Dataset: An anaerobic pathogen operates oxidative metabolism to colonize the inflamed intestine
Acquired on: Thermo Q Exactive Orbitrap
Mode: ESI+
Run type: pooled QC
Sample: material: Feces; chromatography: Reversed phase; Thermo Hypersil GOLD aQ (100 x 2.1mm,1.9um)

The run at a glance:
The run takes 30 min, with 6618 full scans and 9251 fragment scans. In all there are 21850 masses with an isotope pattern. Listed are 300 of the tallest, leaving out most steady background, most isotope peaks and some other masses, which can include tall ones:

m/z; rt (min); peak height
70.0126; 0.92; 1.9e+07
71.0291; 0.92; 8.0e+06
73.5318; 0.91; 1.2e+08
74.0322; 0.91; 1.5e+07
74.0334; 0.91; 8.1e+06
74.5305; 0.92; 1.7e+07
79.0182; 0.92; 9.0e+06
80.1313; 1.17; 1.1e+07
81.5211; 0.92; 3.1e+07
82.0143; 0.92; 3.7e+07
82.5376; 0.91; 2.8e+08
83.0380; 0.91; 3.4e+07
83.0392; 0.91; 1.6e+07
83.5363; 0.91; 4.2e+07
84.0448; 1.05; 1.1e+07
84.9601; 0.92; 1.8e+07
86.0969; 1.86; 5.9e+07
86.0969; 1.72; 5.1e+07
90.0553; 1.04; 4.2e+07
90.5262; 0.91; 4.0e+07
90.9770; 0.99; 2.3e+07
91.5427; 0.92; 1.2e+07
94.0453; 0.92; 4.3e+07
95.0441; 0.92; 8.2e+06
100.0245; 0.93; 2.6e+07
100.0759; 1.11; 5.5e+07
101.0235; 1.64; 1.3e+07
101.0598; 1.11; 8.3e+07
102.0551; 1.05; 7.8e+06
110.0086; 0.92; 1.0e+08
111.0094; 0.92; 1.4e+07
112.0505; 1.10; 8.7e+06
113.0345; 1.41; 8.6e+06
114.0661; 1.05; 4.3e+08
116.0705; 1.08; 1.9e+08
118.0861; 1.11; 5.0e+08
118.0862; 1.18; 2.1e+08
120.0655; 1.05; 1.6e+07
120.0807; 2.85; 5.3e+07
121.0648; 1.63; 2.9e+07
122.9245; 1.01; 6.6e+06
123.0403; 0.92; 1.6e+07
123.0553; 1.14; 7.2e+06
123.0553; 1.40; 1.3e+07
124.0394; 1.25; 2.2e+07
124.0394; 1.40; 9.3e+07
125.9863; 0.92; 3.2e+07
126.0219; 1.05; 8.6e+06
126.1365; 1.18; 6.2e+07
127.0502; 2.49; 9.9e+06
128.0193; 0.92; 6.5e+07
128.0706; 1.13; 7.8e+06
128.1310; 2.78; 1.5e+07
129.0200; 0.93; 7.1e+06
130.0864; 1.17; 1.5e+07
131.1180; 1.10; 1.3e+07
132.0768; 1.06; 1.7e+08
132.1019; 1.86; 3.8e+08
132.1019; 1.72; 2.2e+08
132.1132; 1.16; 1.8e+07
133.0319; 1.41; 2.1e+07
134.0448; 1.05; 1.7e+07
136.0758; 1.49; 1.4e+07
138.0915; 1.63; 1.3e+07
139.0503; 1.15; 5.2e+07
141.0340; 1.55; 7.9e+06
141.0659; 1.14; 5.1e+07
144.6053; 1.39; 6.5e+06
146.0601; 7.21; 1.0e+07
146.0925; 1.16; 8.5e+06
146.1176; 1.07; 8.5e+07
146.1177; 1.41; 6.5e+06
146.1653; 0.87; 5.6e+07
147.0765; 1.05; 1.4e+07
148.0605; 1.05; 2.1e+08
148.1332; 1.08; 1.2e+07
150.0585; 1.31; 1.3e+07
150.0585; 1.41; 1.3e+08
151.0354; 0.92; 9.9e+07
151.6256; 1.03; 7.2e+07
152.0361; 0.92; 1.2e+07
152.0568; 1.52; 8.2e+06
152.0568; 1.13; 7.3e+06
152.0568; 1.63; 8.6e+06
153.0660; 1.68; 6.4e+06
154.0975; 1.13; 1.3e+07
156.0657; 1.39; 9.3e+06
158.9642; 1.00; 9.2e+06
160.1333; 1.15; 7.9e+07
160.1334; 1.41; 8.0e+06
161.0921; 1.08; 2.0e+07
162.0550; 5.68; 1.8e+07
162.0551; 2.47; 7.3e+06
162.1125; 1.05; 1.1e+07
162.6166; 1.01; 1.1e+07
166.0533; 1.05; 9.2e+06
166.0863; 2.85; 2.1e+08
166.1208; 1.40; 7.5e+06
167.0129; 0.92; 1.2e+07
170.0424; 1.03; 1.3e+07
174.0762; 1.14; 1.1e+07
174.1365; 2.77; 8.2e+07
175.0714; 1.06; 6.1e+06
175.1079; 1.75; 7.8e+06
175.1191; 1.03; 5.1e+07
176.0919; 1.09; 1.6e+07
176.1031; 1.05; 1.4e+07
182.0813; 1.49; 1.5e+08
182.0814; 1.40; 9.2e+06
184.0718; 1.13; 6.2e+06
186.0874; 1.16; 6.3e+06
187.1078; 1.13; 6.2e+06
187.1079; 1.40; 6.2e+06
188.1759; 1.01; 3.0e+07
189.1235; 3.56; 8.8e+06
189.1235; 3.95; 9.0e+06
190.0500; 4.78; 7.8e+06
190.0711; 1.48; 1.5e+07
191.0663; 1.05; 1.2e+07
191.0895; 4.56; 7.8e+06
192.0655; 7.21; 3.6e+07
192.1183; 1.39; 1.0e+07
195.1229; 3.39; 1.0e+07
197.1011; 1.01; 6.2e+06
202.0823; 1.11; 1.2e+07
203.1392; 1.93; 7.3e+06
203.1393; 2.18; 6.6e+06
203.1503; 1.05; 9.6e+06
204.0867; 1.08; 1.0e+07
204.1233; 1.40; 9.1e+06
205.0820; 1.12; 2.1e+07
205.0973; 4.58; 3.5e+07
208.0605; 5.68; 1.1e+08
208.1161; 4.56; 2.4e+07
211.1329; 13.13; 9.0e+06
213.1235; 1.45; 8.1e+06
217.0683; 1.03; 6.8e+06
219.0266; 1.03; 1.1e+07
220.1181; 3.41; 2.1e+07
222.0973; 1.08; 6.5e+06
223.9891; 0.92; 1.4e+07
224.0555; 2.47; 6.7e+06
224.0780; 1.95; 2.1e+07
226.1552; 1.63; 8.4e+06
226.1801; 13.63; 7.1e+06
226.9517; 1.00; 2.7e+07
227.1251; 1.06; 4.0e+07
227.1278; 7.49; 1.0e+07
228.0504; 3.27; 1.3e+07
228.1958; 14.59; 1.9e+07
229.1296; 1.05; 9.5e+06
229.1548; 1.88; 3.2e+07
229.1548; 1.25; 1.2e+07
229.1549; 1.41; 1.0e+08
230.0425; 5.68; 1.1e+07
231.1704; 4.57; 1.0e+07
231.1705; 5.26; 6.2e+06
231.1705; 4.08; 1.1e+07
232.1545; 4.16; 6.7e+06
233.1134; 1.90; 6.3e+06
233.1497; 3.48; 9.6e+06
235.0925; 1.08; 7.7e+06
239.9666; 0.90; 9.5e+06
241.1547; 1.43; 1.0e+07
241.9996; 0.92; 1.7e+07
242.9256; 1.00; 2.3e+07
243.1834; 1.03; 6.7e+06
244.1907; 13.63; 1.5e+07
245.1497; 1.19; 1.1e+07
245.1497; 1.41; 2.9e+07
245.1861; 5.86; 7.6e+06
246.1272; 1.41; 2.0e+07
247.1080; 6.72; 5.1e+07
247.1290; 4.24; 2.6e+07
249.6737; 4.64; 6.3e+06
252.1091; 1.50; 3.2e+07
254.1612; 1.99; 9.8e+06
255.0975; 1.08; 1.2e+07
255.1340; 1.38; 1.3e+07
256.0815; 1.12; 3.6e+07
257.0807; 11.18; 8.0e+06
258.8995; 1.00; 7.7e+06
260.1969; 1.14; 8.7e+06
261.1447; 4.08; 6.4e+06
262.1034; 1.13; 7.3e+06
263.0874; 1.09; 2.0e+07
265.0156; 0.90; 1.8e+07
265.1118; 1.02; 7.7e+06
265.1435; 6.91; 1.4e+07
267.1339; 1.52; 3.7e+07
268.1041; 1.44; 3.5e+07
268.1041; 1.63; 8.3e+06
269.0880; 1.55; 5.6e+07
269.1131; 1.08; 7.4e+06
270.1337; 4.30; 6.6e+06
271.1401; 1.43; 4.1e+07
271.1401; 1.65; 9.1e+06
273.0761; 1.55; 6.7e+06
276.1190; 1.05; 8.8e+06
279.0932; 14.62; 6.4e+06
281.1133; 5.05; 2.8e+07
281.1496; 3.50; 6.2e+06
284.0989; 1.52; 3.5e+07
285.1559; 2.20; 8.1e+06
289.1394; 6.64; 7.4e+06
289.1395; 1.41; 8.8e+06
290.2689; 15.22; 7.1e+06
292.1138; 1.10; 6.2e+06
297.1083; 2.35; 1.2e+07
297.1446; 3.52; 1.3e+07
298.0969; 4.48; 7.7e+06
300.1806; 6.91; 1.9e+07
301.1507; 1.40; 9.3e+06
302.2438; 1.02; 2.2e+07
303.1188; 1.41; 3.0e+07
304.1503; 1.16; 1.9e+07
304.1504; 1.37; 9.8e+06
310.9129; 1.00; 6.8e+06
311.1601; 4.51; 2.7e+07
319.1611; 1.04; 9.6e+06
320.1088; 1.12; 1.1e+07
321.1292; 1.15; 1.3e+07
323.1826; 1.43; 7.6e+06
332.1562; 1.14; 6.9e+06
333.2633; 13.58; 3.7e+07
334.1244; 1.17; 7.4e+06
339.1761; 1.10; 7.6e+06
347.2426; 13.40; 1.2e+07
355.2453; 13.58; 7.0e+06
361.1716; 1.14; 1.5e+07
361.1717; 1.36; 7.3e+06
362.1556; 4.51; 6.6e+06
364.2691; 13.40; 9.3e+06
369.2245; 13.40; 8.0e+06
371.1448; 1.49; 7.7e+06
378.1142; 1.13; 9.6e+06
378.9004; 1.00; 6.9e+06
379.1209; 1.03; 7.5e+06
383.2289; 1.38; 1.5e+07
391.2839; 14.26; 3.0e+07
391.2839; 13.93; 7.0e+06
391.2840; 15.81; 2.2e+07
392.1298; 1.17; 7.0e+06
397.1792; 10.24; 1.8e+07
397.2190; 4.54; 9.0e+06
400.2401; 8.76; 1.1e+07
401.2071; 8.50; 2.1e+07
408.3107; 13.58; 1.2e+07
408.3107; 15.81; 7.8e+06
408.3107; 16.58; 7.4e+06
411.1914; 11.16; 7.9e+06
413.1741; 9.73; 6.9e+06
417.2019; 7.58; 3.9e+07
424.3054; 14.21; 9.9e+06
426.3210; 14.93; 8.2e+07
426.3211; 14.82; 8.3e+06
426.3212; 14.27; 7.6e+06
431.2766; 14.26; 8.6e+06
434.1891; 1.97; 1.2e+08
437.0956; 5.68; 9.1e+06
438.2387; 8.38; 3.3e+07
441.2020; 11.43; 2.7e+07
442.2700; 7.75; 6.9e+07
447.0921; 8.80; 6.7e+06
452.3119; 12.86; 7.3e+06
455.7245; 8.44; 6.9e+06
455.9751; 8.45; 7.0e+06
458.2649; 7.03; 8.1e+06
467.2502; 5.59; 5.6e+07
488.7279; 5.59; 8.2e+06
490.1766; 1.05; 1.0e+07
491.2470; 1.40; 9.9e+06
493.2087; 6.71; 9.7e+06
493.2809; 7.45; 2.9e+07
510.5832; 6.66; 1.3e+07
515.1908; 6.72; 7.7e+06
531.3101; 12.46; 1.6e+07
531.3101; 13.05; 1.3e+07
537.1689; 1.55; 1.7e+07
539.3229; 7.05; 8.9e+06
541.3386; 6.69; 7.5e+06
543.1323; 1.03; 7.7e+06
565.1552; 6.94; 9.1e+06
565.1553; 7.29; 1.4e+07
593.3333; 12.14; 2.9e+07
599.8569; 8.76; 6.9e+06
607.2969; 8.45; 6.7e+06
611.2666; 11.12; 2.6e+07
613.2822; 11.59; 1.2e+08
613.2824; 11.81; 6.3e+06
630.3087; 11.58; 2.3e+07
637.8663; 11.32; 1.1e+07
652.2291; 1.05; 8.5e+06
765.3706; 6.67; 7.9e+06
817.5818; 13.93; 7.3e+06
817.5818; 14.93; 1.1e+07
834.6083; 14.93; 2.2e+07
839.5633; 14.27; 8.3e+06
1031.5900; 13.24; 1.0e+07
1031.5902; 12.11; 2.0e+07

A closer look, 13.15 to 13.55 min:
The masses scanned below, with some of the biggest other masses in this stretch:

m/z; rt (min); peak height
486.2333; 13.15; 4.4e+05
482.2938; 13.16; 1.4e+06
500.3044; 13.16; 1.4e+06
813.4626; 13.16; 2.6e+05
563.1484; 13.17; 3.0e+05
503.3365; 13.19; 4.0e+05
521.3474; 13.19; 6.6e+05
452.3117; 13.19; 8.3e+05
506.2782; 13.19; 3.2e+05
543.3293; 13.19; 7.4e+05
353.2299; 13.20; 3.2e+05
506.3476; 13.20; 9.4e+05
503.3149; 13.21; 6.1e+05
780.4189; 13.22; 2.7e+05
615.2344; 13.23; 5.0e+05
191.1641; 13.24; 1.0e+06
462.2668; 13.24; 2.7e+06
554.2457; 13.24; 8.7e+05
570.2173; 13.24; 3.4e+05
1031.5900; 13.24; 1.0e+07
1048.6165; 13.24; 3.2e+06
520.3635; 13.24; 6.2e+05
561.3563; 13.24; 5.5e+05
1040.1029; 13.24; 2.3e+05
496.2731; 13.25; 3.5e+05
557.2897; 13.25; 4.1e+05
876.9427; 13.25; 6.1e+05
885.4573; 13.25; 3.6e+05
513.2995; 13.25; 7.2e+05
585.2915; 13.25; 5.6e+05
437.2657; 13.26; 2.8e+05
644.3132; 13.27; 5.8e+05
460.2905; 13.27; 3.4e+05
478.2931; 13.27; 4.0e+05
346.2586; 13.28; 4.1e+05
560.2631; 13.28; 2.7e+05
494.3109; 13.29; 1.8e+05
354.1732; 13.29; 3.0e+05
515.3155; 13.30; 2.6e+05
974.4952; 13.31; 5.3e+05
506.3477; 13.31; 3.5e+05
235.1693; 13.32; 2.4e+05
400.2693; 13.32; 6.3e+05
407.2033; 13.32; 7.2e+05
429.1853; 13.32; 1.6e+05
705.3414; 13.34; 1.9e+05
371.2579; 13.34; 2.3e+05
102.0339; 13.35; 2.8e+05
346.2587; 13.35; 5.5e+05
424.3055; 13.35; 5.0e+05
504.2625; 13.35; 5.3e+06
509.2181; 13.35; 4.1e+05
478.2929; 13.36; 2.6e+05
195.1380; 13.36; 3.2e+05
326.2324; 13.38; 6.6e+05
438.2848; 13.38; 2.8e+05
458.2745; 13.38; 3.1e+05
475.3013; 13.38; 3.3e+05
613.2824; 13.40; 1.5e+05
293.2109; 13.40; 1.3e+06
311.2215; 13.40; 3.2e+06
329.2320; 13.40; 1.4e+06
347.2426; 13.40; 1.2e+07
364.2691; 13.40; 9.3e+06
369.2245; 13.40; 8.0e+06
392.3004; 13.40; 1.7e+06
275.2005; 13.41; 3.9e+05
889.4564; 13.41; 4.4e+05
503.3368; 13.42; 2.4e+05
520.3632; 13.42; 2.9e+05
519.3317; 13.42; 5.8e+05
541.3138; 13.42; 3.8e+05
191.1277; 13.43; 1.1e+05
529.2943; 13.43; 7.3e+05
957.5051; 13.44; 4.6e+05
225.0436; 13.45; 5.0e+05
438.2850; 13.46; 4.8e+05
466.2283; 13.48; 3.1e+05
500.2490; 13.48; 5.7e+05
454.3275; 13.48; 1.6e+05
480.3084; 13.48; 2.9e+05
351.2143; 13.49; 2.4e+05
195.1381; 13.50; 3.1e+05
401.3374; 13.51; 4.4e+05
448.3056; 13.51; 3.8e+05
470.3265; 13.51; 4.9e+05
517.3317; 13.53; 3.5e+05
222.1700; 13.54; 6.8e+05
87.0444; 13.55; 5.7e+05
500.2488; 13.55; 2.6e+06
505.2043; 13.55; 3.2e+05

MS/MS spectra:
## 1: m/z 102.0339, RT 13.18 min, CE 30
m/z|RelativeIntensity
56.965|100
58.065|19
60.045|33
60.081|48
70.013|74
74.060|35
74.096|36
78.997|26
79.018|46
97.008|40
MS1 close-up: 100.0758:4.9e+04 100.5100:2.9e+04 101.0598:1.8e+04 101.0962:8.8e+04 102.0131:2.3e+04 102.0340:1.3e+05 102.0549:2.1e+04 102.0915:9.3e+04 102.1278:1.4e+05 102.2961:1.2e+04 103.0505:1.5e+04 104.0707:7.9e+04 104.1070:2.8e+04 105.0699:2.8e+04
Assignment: Not annotated. The spectrum may be mixed.

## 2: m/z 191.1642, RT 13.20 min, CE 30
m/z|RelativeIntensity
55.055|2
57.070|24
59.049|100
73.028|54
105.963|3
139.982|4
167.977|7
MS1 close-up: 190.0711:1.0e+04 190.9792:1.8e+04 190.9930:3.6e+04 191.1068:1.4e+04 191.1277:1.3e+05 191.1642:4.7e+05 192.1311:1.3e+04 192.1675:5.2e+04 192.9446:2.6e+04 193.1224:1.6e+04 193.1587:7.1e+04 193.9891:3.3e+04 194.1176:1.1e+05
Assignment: Likely formula C10H22O3 ([M+H]+, ion C10H23O3+). Likely class: Organooxygen compounds.
Peaks: 57.070: C4H9+; 59.049: C3H7O+; 73.028: C3H5O2+
Ranked candidates for C10H22O3 [M+H]+: 1-(1-butoxypropan-2-yloxy)propan-2-ol, CCCCOCC(C)OCC(C)O: 0.22; 2-(2-butoxypropoxy)propan-1-ol, CCCCOC(C)COC(C)CO: 0.06; 3-(3-butoxypropoxy)propan-1-ol, CCCCOCCCOCCCO (in silico): 0.04; none of these: 0.68

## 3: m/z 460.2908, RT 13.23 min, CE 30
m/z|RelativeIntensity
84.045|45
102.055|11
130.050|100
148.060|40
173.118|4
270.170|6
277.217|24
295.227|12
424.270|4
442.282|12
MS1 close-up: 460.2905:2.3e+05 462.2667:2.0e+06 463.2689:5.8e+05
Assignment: Likely formula C23H41NO8 ([M+H]+, ion C23H42NO8+). Likely class: Carboxylic acids and derivatives.
Peaks: 84.045: C4H6NO+; 102.055: C4H8NO2+; 130.050: C5H8NO3+; 148.060: C5H10NO4+; 173.118: C9H17O3+; 270.170: C14H24NO4+; 277.217: C18H29O2+; 295.227: C18H31O3+; 424.270: C23H38NO6+ (2 H2O lost); 442.282: C23H40NO7+ (H2O lost)

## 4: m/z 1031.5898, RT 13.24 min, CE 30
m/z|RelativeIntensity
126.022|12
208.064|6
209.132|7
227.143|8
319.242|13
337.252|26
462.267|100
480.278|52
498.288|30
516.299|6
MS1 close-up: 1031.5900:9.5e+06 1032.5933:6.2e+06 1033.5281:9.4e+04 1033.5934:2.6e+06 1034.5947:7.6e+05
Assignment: Ion formula C52H91N2O14S2+; adduct and structure open. Likely class: Steroids and steroid derivatives.
Peaks: 126.022: C2H8NO3S+; 208.064: C7H14NO4S+; 227.143: C16H19O+; 462.267: C26H40NO4S+; 480.278: C26H42NO5S+; 498.288: C26H44NO6S+; 516.299: C26H46NO7S+

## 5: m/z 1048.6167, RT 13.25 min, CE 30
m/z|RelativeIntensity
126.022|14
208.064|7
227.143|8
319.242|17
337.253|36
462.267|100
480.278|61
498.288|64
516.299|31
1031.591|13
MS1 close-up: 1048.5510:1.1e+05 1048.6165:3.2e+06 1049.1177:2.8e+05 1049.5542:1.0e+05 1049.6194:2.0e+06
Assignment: Ion formula C52H94N3O14S2+; adduct and structure open. This ion alone may not settle the call.
Peaks: 126.022: C2H8NO3S+; 208.064: C7H14NO4S+; 227.143: C16H19O+; 480.278: C26H42NO5S+; 498.288: C26H44NO6S+; 516.299: C26H46NO7S+; 1031.591: C52H91N2O14S2+ (NH3 lost)

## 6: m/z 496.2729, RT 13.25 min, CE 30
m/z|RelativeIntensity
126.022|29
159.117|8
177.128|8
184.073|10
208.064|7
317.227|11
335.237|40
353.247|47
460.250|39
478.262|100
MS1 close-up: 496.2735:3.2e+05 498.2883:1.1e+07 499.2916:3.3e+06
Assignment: Ion formula C26H42NO6S+; adduct and structure open. Likely class: Steroids and steroid derivatives.
Peaks: 126.022: C2H8NO3S+; 159.117: C12H15+; 177.128: C12H17O+; 208.064: C7H14NO4S+; 317.227: C24H29+; 335.237: C24H31O+; 353.247: C24H33O2+; 478.262: C26H40NO5S+ (H2O lost)

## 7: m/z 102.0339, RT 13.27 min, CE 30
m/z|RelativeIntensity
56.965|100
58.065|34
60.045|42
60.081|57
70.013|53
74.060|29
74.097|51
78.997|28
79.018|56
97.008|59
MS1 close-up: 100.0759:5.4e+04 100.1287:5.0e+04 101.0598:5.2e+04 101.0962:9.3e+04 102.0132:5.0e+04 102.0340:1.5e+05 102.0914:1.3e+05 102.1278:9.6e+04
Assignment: No confident match or formula. The spectrum may be mixed.

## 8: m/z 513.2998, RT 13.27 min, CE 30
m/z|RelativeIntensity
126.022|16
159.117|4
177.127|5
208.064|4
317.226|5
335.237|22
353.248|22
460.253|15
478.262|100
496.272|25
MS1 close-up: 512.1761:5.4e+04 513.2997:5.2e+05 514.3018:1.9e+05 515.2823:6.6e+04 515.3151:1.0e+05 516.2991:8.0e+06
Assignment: Likely formula C26H41NO6S ([M+NH4]+, ion C26H45N2O6S+). Likely class: Steroids and steroid derivatives.
Peaks: 126.022: C2H8NO3S+; 159.117: C12H15+; 177.127: C12H17O+; 208.064: C7H14NO4S+; 460.253: C26H38NO4S+ (2 H2O + NH3 lost); 478.262: C26H40NO5S+ (H2O + NH3 lost); 496.272: C26H42NO6S+ (NH3 lost)

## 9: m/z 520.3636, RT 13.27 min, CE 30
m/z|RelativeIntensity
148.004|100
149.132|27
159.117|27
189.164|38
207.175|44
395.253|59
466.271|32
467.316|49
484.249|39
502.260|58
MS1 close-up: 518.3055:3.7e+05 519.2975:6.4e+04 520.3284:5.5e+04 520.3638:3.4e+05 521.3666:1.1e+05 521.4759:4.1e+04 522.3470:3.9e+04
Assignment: Best ion formula, uncertain: C30H50NO6+.
Peaks: 149.132: C11H17+; 159.117: C12H15+; 189.164: C14H21+; 207.175: C14H23O+; 467.316: C30H43O4+ (2 H2O + NH3 lost)

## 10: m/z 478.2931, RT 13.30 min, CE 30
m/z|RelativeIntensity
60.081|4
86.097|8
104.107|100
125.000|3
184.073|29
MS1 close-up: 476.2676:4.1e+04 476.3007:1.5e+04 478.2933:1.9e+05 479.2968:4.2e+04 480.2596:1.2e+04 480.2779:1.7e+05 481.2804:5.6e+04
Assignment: Likely formula C23H44NO7P ([M+H]+, ion C23H45NO7P+). Likely class: Glycerophospholipids.
Peaks: 60.081: C3H10N+; 86.097: C5H12N+; 104.107: C5H14NO+; 184.073: C5H15NO4P+

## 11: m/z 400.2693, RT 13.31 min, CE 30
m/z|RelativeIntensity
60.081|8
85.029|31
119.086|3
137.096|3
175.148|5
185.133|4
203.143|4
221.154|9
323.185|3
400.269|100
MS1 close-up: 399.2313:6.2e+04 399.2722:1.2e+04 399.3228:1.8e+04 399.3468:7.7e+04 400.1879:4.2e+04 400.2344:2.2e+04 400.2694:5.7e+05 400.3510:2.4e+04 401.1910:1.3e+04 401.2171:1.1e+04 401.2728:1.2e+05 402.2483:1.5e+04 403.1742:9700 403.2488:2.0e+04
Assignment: CAR 14:2;O2, C21H37NO6, [M+H]+; acylcarnitine by its class-specific fragments. Only the carbons, unsaturation and extra oxygens of the chain are known.
Peaks: 60.081: C3H10N+; 85.029: C4H5O2+; 119.086: C9H11+; 137.096: C9H13O+; 175.148: C13H19+; 185.133: C14H17+; 203.143: C14H19O+; 221.154: C14H21O2+; 323.185: C18H27O5+; 400.269: precursor

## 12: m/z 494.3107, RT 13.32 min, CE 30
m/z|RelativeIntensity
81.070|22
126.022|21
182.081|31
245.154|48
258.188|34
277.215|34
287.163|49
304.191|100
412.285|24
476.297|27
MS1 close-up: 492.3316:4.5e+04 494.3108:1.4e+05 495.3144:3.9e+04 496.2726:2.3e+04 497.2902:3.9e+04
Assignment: Best ion formula, uncertain: C27H44NO7+. This scan alone may not settle the call.

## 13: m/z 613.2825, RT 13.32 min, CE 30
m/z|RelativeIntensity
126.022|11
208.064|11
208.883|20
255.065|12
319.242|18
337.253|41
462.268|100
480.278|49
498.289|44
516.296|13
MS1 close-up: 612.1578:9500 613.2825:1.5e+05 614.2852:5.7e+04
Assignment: Ion formula C26H49N2O10S2+; adduct and structure open.

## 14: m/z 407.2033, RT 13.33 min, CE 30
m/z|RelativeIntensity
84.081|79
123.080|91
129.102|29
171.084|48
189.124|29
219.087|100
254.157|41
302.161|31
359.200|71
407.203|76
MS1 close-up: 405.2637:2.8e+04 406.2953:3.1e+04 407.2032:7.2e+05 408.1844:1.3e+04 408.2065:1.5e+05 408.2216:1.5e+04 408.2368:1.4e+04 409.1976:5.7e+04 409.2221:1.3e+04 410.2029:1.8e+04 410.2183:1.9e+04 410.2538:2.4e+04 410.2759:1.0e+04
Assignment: Likely formula C18H34N2O4S2 ([M+H]+, ion C18H35N2O4S2+). Likely class: Carboxylic acids and derivatives.
Peaks: 84.081: C5H10N+; 123.080: C8H11O+; 129.102: C6H13N2O+; 171.084: C9H15OS+; 189.124: C8H17N2O3+; 219.087: C10H19OS2+; 254.157: C14H24NOS+; 302.161: C15H28NOS2+; 359.200: C17H31N2O4S+ (CH4S lost); 407.203: precursor
Ranked candidates for C18H34N2O4S2 [M+H]+: CSCCC(CCCCC(=O)NCCCCC(NC(C)=O)C(=O)O)SC (in silico): 0.12; none of these: 0.88

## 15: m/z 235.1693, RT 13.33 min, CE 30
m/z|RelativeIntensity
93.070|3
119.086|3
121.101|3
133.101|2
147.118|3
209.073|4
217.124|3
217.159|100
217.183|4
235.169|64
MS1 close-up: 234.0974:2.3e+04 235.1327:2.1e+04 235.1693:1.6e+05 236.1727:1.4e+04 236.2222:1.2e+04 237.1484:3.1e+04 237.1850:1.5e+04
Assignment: Likely formula C15H22O2 ([M+H]+, ion C15H23O2+).
Peaks: 217.159: C15H21O+ (H2O lost); 235.169: precursor
Ranked candidates for C15H22O2 [M+H]+: 3,5-Di-tert-butylbenzoic acid, CC(C)(C)c1cc(C(=O)O)cc(C(C)(C)C)c1: 0.08; 3,5-Di-tert-butylsalicylaldehyde, CC(C)(C)c1cc(C=O)c(O)c(C(C)(C)C)c1: 0.03; none of these: 0.89

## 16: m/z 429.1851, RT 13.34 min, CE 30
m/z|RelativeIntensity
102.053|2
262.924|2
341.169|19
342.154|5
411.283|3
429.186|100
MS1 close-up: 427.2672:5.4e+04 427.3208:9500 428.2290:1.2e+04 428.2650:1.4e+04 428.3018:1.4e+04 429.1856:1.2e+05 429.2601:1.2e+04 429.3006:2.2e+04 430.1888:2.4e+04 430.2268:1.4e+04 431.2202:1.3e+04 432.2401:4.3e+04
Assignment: Appears at about the same time as scan 14, and together they fit one molecule, C18H34N2O4S2, as [M+H]+ there and [M+Na]+ here. So this ion is probably C18H34N2NaO4S2+.
Peaks: 341.169: C15H30N2NaOS2+ (C3H4O3 lost); 342.154: C15H29NNaO2S2+ (C3H5NO2 lost); 429.186: precursor

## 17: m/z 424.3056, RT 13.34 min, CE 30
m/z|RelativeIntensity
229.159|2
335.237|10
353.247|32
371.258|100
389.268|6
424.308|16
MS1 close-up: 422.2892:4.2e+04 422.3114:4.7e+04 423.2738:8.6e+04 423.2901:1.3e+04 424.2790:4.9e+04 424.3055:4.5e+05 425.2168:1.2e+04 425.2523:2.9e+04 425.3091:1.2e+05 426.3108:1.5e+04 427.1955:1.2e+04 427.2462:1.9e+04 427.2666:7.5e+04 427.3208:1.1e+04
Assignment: Ion formula C24H42NO5+; adduct and structure open. Likely class: Steroids and steroid derivatives.
Peaks: 335.237: C24H31O+; 353.247: C24H33O2+; 371.258: C24H35O3+ (2 H2O + NH3 lost); 389.268: C24H37O4+ (H2O + NH3 lost); 424.308: precursor

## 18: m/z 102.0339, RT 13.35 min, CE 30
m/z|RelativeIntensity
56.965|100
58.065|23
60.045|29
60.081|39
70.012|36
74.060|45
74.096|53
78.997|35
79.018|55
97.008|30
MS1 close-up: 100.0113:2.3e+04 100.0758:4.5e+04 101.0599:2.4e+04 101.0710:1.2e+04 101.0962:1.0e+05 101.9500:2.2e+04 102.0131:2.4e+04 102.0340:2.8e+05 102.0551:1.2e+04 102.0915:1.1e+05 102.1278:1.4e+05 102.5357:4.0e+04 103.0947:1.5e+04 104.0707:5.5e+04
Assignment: Unknown. The spectrum may be mixed.

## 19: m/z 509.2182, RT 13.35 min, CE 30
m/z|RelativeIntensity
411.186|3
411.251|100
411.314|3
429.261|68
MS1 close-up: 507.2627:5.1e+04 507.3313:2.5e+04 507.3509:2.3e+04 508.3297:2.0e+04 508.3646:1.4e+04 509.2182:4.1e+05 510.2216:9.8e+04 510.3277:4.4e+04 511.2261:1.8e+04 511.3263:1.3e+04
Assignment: Likely formula C24H38O8S ([M+Na]+, ion C24H38NaO8S+).
Peaks: 411.251: C24H36NaO4+ (H2O4S lost); 429.261: C24H38NaO5+ (SO3 lost)

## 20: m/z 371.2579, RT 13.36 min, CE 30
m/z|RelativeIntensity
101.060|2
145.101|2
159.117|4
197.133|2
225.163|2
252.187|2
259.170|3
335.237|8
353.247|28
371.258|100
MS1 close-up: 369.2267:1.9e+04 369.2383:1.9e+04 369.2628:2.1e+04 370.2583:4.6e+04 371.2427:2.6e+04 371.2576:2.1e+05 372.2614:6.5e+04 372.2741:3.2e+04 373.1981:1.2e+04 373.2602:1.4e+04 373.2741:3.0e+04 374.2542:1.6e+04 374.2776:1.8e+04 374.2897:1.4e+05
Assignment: Appears at about the same time as scan 17, which has this ion among its fragments, so it may be a piece broken off in the ion source. From this scan alone: Ion formula C24H35O3+; adduct and structure open. Likely class: Steroids and steroid derivatives.
Peaks: 101.060: C5H9O2+; 145.101: C11H13+; 159.117: C12H15+; 197.133: C15H17+; 225.163: C17H21+; 259.170: C17H23O2+; 335.237: C24H31O+ (2 H2O lost); 353.247: C24H33O2+ (H2O lost); 371.258: precursor

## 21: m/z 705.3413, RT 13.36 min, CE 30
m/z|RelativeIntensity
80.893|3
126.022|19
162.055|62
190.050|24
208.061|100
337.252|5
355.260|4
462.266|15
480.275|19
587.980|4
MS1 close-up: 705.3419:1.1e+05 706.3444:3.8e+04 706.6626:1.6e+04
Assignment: Candidate ion formulas, none certain: C36H53N2O10S+, score 0.11.

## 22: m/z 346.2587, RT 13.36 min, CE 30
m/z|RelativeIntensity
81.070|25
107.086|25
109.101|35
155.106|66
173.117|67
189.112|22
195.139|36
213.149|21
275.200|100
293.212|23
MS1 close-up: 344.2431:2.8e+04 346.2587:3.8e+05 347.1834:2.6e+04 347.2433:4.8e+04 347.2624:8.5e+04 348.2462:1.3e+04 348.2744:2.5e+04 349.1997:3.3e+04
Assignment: Likely formula C18H32O5 ([M+NH4]+, ion C18H36NO5+). Likely class: Fatty Acyls.
Peaks: 81.070: C6H9+; 107.086: C8H11+; 109.101: C8H13+; 155.106: C9H15O2+; 173.117: C9H17O3+; 189.112: C9H17O4+; 213.149: C12H21O3+; 275.200: C18H27O2+; 293.212: C18H29O3+ (2 H2O + NH3 lost)

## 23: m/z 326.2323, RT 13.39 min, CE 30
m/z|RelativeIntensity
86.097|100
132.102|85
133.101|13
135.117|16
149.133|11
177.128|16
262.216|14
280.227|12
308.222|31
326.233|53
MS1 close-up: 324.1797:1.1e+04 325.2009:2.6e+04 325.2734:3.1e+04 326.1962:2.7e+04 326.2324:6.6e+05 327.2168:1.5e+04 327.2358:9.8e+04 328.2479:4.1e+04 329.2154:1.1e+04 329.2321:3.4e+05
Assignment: Ion formula C18H32NO4+; adduct and structure open.
Peaks: 86.097: C5H12N+; 132.102: C6H14NO2+; 133.101: C10H13+; 135.117: C10H15+; 149.133: C11H17+; 177.128: C12H17O+; 262.216: C17H28NO+ (CH2O2 + H2O lost); 280.227: C17H30NO2+ (CH2O2 lost); 308.222: C18H30NO3+ (H2O lost); 326.233: precursor

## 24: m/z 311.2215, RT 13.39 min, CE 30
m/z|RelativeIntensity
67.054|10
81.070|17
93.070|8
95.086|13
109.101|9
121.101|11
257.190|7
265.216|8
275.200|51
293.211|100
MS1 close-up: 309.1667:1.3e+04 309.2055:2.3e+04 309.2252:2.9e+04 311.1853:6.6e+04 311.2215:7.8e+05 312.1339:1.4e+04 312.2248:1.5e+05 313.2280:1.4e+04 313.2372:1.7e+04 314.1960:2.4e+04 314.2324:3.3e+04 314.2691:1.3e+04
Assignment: Elutes with scan 22, and the two masses fit one molecule, C18H32O5, as [M+NH4]+ there and [M+H-H2O]+ here. So this ion is probably C18H31O4+.
Peaks: 67.054: C5H7+; 81.070: C6H9+; 93.070: C7H9+; 95.086: C7H11+; 109.101: C8H13+; 121.101: C9H13+; 257.190: C18H25O+ (3 H2O lost); 265.216: C17H29O2+ (CH2O2 lost); 275.200: C18H27O2+ (2 H2O lost); 293.211: C18H29O3+ (H2O lost)

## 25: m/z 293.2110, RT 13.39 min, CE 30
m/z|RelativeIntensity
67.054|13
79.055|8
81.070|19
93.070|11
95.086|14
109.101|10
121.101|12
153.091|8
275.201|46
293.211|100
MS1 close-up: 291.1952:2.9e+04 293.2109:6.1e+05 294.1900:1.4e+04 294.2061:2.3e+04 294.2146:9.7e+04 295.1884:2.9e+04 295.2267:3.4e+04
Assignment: Appears at about the same time as scan 22, and together they fit one molecule, C18H32O5, as [M+NH4]+ there and [M+H-2H2O]+ here. That would make the ion C18H29O3+.
Peaks: 67.054: C5H7+; 79.055: C6H7+; 81.070: C6H9+; 93.070: C7H9+; 95.086: C7H11+; 109.101: C8H13+; 121.101: C9H13+; 153.091: C9H13O2+; 275.201: C18H27O2+ (H2O lost); 293.211: precursor

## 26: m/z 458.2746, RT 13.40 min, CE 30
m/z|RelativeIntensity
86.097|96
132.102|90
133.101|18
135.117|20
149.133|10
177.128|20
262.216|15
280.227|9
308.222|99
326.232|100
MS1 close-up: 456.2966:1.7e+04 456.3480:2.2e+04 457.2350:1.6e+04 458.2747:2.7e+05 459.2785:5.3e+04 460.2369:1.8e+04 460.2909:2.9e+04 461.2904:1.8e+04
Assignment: Ion formula C23H40NO8+; adduct and structure open.
Peaks: 86.097: C5H12N+; 132.102: C6H14NO2+; 133.101: C10H13+; 135.117: C10H15+; 149.133: C11H17+; 177.128: C12H17O+; 262.216: C17H28NO+; 280.227: C17H30NO2+; 308.222: C18H30NO3+; 326.232: C18H32NO4+

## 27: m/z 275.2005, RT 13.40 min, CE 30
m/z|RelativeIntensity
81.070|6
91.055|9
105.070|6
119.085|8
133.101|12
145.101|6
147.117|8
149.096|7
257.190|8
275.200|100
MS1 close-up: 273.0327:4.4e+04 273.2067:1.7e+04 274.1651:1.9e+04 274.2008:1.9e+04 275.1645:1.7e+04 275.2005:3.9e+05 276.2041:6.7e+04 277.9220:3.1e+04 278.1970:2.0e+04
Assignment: Appears at about the same time as scan 22, whose fragments include this mass, so it may be a piece broken off in the ion source. Without that clue: Ion formula C18H27O2+; adduct and structure open. Likely class: Fatty Acyls.
Peaks: 81.070: C6H9+; 91.055: C7H7+; 105.070: C8H9+; 119.085: C9H11+; 133.101: C10H13+; 145.101: C11H13+; 147.117: C11H15+; 149.096: C10H13O+; 257.190: C18H25O+ (H2O lost); 275.200: precursor

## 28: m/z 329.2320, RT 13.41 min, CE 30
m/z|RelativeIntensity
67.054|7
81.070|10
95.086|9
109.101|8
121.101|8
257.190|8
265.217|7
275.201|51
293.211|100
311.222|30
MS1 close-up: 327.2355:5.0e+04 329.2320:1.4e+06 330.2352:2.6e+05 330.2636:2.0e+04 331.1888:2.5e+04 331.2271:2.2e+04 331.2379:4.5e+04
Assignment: Comes out with scan 22, and the two masses fit one molecule, C18H32O5, as [M+NH4]+ there and [M+H]+ here. The ion is then C18H33O5+.
Peaks: 67.054: C5H7+; 81.070: C6H9+; 95.086: C7H11+; 109.101: C8H13+; 121.101: C9H13+; 257.190: C18H25O+; 265.217: C17H29O2+ (CH2O2 + H2O lost); 275.201: C18H27O2+ (3 H2O lost); 293.211: C18H29O3+ (2 H2O lost); 311.222: C18H31O4+ (H2O lost)

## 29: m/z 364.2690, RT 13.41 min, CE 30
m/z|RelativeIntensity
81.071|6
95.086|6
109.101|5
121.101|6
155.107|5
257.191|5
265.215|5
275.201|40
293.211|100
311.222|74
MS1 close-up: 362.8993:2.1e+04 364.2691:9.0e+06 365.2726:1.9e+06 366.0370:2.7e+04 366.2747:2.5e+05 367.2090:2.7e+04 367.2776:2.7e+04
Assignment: Likely formula C18H34O6 ([M+NH4]+, ion C18H38NO6+). Likely class: Fatty Acyls.
Peaks: 81.071: C6H9+; 95.086: C7H11+; 109.101: C8H13+; 121.101: C9H13+; 155.107: C9H15O2+; 275.201: C18H27O2+; 293.211: C18H29O3+; 311.222: C18H31O4+ (2 H2O + NH3 lost)
Ranked candidates for C18H34O6 [M+NH4]+: Phloionic acid, O=C(O)CCCCCCCC(O)C(O)CCCCCCCC(=O)O: 0.46; none of these: 0.54

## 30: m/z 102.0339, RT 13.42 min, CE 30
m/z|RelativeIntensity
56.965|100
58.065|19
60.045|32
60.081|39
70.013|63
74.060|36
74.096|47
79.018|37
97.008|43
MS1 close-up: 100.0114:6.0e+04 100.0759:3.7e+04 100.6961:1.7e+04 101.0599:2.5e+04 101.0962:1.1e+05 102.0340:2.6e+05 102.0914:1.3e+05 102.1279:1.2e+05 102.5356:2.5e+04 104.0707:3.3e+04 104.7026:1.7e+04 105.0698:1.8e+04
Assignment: No annotation. The spectrum may be mixed.

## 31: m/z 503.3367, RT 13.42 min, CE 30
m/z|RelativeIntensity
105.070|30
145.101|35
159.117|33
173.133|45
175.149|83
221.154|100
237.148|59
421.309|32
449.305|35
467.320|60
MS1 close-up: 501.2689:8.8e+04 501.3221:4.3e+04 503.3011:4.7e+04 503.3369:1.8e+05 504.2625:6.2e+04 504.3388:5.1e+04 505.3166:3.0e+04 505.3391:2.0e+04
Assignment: Losses from the precursor: 3 H2O to 449.305. Fragments with one fitting formula: 173.133 C13H17+, 159.117 C12H15+, 145.101 C11H13+, 105.070 C8H9+.

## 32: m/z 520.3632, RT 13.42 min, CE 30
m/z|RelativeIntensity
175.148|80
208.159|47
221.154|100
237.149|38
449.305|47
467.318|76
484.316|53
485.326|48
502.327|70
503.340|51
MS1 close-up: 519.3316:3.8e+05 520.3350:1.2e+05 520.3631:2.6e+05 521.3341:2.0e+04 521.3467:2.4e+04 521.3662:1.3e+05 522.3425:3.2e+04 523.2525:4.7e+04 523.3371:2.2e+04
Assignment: Likely formula C30H46O6 ([M+NH4]+, ion C30H50NO6+).
Peaks: 175.148: C13H19+; 221.154: C14H21O2+; 237.149: C14H21O3+; 449.305: C30H41O3+; 485.326: C30H45O5+ (H2O + NH3 lost)

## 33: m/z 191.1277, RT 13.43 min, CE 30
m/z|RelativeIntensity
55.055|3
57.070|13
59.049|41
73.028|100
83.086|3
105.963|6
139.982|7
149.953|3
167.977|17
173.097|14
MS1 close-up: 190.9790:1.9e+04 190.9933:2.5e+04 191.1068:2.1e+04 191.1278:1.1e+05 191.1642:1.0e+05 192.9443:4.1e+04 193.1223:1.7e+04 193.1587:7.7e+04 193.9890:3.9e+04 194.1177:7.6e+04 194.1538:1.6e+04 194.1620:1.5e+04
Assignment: Likely formula C9H18O4 ([M+H]+, ion C9H19O4+). The spectrum may be mixed.
Peaks: 57.070: C4H9+; 59.049: C3H7O+; 73.028: C3H5O2+
Ranked candidates for C9H18O4 [M+H]+: 2-(2-butoxyethoxy)ethyl formate, CCCCOCCOCCOC=O: 0.13; none of these: 0.87

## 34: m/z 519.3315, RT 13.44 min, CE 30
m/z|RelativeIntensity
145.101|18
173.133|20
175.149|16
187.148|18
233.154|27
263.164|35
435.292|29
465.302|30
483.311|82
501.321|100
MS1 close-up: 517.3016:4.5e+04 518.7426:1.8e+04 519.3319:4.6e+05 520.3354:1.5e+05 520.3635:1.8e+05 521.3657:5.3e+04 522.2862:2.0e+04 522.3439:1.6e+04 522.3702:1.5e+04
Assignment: Likely formula C30H46O7 ([M+H]+, ion C30H47O7+).
Peaks: 145.101: C11H13+; 173.133: C13H17+; 175.149: C13H19+; 187.148: C14H19+; 233.154: C15H21O2+; 263.164: C16H23O3+; 483.311: C30H43O5+ (2 H2O lost); 501.321: C30H45O6+ (H2O lost)

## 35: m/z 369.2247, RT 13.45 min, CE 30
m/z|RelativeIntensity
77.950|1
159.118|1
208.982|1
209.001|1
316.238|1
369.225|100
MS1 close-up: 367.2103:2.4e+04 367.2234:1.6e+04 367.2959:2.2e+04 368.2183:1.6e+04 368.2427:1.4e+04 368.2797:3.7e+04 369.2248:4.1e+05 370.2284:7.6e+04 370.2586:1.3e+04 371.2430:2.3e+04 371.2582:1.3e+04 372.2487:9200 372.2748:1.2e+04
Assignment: Appears at about the same time as scan 29, and the two masses fit one molecule, C18H34O6, as [M+NH4]+ there and [M+Na]+ here. That would make the ion C18H34NaO6+.

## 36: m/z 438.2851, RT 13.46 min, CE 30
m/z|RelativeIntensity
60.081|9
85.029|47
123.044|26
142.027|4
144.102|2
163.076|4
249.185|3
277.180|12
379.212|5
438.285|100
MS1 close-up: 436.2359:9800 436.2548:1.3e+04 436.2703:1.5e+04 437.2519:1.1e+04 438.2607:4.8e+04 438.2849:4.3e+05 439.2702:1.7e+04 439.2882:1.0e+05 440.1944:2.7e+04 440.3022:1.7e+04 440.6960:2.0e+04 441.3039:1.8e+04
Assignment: acylcarnitine; CAR 17:4;O2; C24H39NO6; [M+H]+. The places of the oxygens and of any double bond are not determined.
Peaks: 60.081: C3H10N+; 85.029: C4H5O2+; 123.044: C7H7O2+; 144.102: C7H14NO2+; 163.076: C10H11O2+; 249.185: C16H25O2+; 277.180: C17H25O3+; 379.212: C21H31O6+ (C3H9N lost); 438.285: precursor

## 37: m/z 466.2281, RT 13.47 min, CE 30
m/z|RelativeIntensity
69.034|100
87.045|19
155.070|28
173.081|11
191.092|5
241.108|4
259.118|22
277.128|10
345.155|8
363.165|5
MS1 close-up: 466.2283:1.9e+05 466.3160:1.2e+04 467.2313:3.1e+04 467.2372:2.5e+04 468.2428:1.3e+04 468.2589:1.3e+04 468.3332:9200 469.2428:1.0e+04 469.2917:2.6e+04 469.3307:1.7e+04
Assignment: Ion formula C20H36NO11+; adduct and structure open. Likely class: Carboxylic acids and derivatives.
Peaks: 69.034: C4H5O+; 87.045: C4H7O2+; 155.070: C8H11O3+; 173.081: C8H13O4+; 191.092: C8H15O5+; 241.108: C12H17O5+; 259.118: C12H19O6+; 277.128: C12H21O7+; 345.155: C16H25O8+; 363.165: C16H27O9+

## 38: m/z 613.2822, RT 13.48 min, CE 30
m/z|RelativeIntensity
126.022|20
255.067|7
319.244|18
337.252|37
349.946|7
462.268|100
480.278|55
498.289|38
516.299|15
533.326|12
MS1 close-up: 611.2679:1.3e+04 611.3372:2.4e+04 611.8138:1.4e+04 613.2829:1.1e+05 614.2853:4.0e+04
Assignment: Ion formula C26H49N2O10S2+; adduct and structure open.

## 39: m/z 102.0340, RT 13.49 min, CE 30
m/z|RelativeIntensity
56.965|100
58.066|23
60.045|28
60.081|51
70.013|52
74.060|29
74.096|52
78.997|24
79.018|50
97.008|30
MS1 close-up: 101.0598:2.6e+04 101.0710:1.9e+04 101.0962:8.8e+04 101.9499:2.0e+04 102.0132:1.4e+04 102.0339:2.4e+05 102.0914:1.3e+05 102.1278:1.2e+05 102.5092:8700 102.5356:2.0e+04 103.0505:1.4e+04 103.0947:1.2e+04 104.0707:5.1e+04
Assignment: Unassigned. The spectrum may be mixed.

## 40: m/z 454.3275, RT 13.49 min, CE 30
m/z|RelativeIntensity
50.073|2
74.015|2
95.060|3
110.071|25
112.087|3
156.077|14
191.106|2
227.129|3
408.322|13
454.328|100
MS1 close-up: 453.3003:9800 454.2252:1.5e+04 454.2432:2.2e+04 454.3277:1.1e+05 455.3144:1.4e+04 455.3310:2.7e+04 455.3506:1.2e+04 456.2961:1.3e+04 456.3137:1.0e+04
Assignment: Likely formula C24H43N3O5 ([M+H]+, ion C24H44N3O5+).
Peaks: 95.060: C5H7N2+; 110.071: C5H8N3+; 112.087: C5H10N3+; 156.077: C6H10N3O2+; 191.106: C12H15O2+; 408.322: C23H42N3O3+ (CH2O2 lost); 454.328: precursor

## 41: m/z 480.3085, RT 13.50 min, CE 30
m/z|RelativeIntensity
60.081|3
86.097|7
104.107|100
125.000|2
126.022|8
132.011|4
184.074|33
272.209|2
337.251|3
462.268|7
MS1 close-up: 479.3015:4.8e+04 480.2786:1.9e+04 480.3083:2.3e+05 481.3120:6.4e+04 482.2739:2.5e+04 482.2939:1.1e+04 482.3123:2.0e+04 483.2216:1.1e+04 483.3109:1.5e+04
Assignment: lysophosphatidylcholine; LPC 15:1; C23H46NO7P; [M+H]+.
Peaks: 86.097: C5H12N+; 104.107: C5H14NO+; 184.074: C5H15NO4P+

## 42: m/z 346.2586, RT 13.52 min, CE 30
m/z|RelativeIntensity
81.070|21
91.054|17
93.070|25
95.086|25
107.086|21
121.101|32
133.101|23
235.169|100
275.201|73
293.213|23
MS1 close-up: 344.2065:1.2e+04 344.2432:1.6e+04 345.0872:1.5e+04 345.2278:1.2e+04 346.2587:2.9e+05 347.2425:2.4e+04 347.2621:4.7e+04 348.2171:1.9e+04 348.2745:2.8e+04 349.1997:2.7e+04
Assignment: Tentatively the lipid FA 18:2;O3 (C18H32O5, [M+NH4]+).
Peaks: 81.070: C6H9+; 91.054: C7H7+; 93.070: C7H9+; 95.086: C7H11+; 107.086: C8H11+; 121.101: C9H13+; 133.101: C10H13+; 235.169: C15H23O2+; 275.201: C18H27O2+

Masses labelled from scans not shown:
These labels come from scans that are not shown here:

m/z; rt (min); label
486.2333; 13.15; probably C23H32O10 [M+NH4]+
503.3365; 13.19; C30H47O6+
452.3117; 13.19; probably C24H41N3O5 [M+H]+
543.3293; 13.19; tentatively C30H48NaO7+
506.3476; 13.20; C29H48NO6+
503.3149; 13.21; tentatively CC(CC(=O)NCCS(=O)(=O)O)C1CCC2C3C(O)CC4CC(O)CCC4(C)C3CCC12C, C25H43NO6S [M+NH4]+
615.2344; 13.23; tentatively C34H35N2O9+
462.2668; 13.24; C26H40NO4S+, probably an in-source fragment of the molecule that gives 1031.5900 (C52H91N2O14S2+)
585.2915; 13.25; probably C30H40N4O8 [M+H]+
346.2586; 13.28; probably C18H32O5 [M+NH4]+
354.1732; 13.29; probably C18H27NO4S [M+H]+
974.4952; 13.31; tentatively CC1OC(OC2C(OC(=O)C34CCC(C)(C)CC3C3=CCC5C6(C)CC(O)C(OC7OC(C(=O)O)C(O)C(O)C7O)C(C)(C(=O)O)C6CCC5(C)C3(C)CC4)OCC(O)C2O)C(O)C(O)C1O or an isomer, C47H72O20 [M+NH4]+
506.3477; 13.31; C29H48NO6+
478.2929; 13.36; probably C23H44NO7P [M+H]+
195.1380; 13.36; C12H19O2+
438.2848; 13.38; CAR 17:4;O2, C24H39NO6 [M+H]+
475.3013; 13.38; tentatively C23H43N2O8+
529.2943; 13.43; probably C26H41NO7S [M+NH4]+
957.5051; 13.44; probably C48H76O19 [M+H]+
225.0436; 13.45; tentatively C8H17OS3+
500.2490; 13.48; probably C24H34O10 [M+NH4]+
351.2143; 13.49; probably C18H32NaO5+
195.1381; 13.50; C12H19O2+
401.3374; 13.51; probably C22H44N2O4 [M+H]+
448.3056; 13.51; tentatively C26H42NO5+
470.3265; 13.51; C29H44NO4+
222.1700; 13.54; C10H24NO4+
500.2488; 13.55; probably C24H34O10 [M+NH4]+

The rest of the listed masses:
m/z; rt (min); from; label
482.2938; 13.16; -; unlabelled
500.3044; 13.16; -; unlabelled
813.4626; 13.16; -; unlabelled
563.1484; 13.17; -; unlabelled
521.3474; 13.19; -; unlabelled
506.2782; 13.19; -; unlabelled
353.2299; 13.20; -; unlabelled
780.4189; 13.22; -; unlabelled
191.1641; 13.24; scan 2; probably C10H22O3 [M+H]+
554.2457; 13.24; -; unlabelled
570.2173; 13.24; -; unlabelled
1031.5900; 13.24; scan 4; C52H91N2O14S2+
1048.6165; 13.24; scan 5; probably C52H94N3O14S2+
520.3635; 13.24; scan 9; tentatively C30H50NO6+
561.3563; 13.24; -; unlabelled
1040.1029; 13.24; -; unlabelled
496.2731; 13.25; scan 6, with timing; probably [M+H]+ of the molecule that gives 513.2995 (C26H41NO6S)
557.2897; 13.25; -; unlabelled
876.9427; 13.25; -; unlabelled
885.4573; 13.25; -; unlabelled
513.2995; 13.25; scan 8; probably C26H41NO6S [M+NH4]+
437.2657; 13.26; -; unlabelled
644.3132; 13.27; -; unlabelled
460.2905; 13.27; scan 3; probably C23H41NO8 [M+H]+
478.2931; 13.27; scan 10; probably C23H44NO7P [M+H]+
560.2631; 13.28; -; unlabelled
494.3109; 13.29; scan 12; tentatively C27H44NO7+
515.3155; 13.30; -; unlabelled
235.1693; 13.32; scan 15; probably C15H22O2 [M+H]+
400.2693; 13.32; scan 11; CAR 14:2;O2, C21H37NO6 [M+H]+
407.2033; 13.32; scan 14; probably C18H34N2O4S2 [M+H]+
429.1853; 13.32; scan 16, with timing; probably [M+Na]+ of the molecule that gives 407.2033 (C18H34N2O4S2)
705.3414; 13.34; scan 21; unlabelled
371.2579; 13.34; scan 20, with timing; C24H35O3+, probably an in-source fragment of the molecule that gives 424.3055 (C24H42NO5+)
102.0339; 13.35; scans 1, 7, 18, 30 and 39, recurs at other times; unlabelled (perhaps background, or a peak's tail)
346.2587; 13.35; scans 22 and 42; tentatively FA 18:2;O3, C18H32O5 [M+NH4]+
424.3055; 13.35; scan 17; C24H42NO5+
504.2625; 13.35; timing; probably [M+NH4]+ of the molecule that gives 509.2181 (C24H38O8S)
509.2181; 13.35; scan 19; probably C24H38O8S [M+Na]+
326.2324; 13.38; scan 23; C18H32NO4+
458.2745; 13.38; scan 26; C23H40NO8+
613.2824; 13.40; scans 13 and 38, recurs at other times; probably C26H49N2O10S2+ (perhaps background, or a peak's tail)
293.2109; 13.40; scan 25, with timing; probably [M+H-2H2O]+ of the molecule that gives 346.2587 (tentatively FA 18:2;O3)
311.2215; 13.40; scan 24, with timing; probably [M+H-H2O]+ of the molecule that gives 346.2587 (tentatively FA 18:2;O3)
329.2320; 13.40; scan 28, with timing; probably [M+H]+ of the molecule that gives 346.2587 (tentatively FA 18:2;O3)
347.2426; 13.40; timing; probably [M+H]+ of the molecule that gives 364.2691 (C18H34O6)
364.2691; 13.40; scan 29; probably C18H34O6 [M+NH4]+
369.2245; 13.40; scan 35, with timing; probably [M+Na]+ of the molecule that gives 364.2691 (C18H34O6)
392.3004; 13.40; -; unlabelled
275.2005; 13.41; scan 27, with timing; C18H27O2+, probably an in-source fragment of the molecule that gives 346.2587 (tentatively FA 18:2;O3)
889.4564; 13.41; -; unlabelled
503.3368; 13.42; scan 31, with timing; probably [M+H]+ of the molecule that gives 520.3632 (C30H46O6)
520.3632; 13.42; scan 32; probably C30H46O6 [M+NH4]+
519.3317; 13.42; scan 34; probably C30H46O7 [M+H]+
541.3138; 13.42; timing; probably [M+Na]+ of the molecule that gives 519.3317 (C30H46O7)
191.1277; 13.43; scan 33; probably C9H18O4 [M+H]+ (the spectrum may be mixed)
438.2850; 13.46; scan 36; CAR 17:4;O2, C24H39NO6 [M+H]+
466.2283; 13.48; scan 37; C20H36NO11+
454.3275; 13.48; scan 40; probably C24H43N3O5 [M+H]+
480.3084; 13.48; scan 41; LPC 15:1, C23H46NO7P [M+H]+
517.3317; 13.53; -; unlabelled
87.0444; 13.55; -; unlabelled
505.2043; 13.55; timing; probably [M+Na]+ of the molecule that gives 500.2488 (C24H34O10)

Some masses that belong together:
- At 13.25 min, 2 masses probably come from one molecule, C26H41NO6S: 513.2995 [M+NH4]+ and 496.2731 [M+H]+.
- At 13.32 min, 2 masses probably come from one molecule, C18H34N2O4S2: 407.2033 [M+H]+ and 429.1853 [M+Na]+.
- At 13.35 min, 5 masses probably come from one molecule, tentatively FA 18:2;O3 (C18H32O5): 346.2587 [M+NH4]+, 329.2320 [M+H]+, 311.2215 [M+H-H2O]+, 293.2109 [M+H-2H2O]+ and 275.2005 fragment.
- At 13.35 min, 2 masses probably come from one molecule, C24H38O8S: 509.2181 [M+Na]+ and 504.2625 [M+NH4]+.
- At 13.40 min, 3 masses probably come from one molecule, C18H34O6: 364.2691 [M+NH4]+, 347.2426 [M+H]+ and 369.2245 [M+Na]+.
- At 13.42 min, 2 masses probably come from one molecule, C30H46O6: 520.3632 [M+NH4]+ and 503.3368 [M+H]+.
- At 13.42 min, 2 masses probably come from one molecule, C30H46O7: 519.3317 [M+H]+ and 541.3138 [M+Na]+.
- At 13.55 min, 2 masses probably come from one molecule, C24H34O10: 500.2488 [M+NH4]+ and 505.2043 [M+Na]+.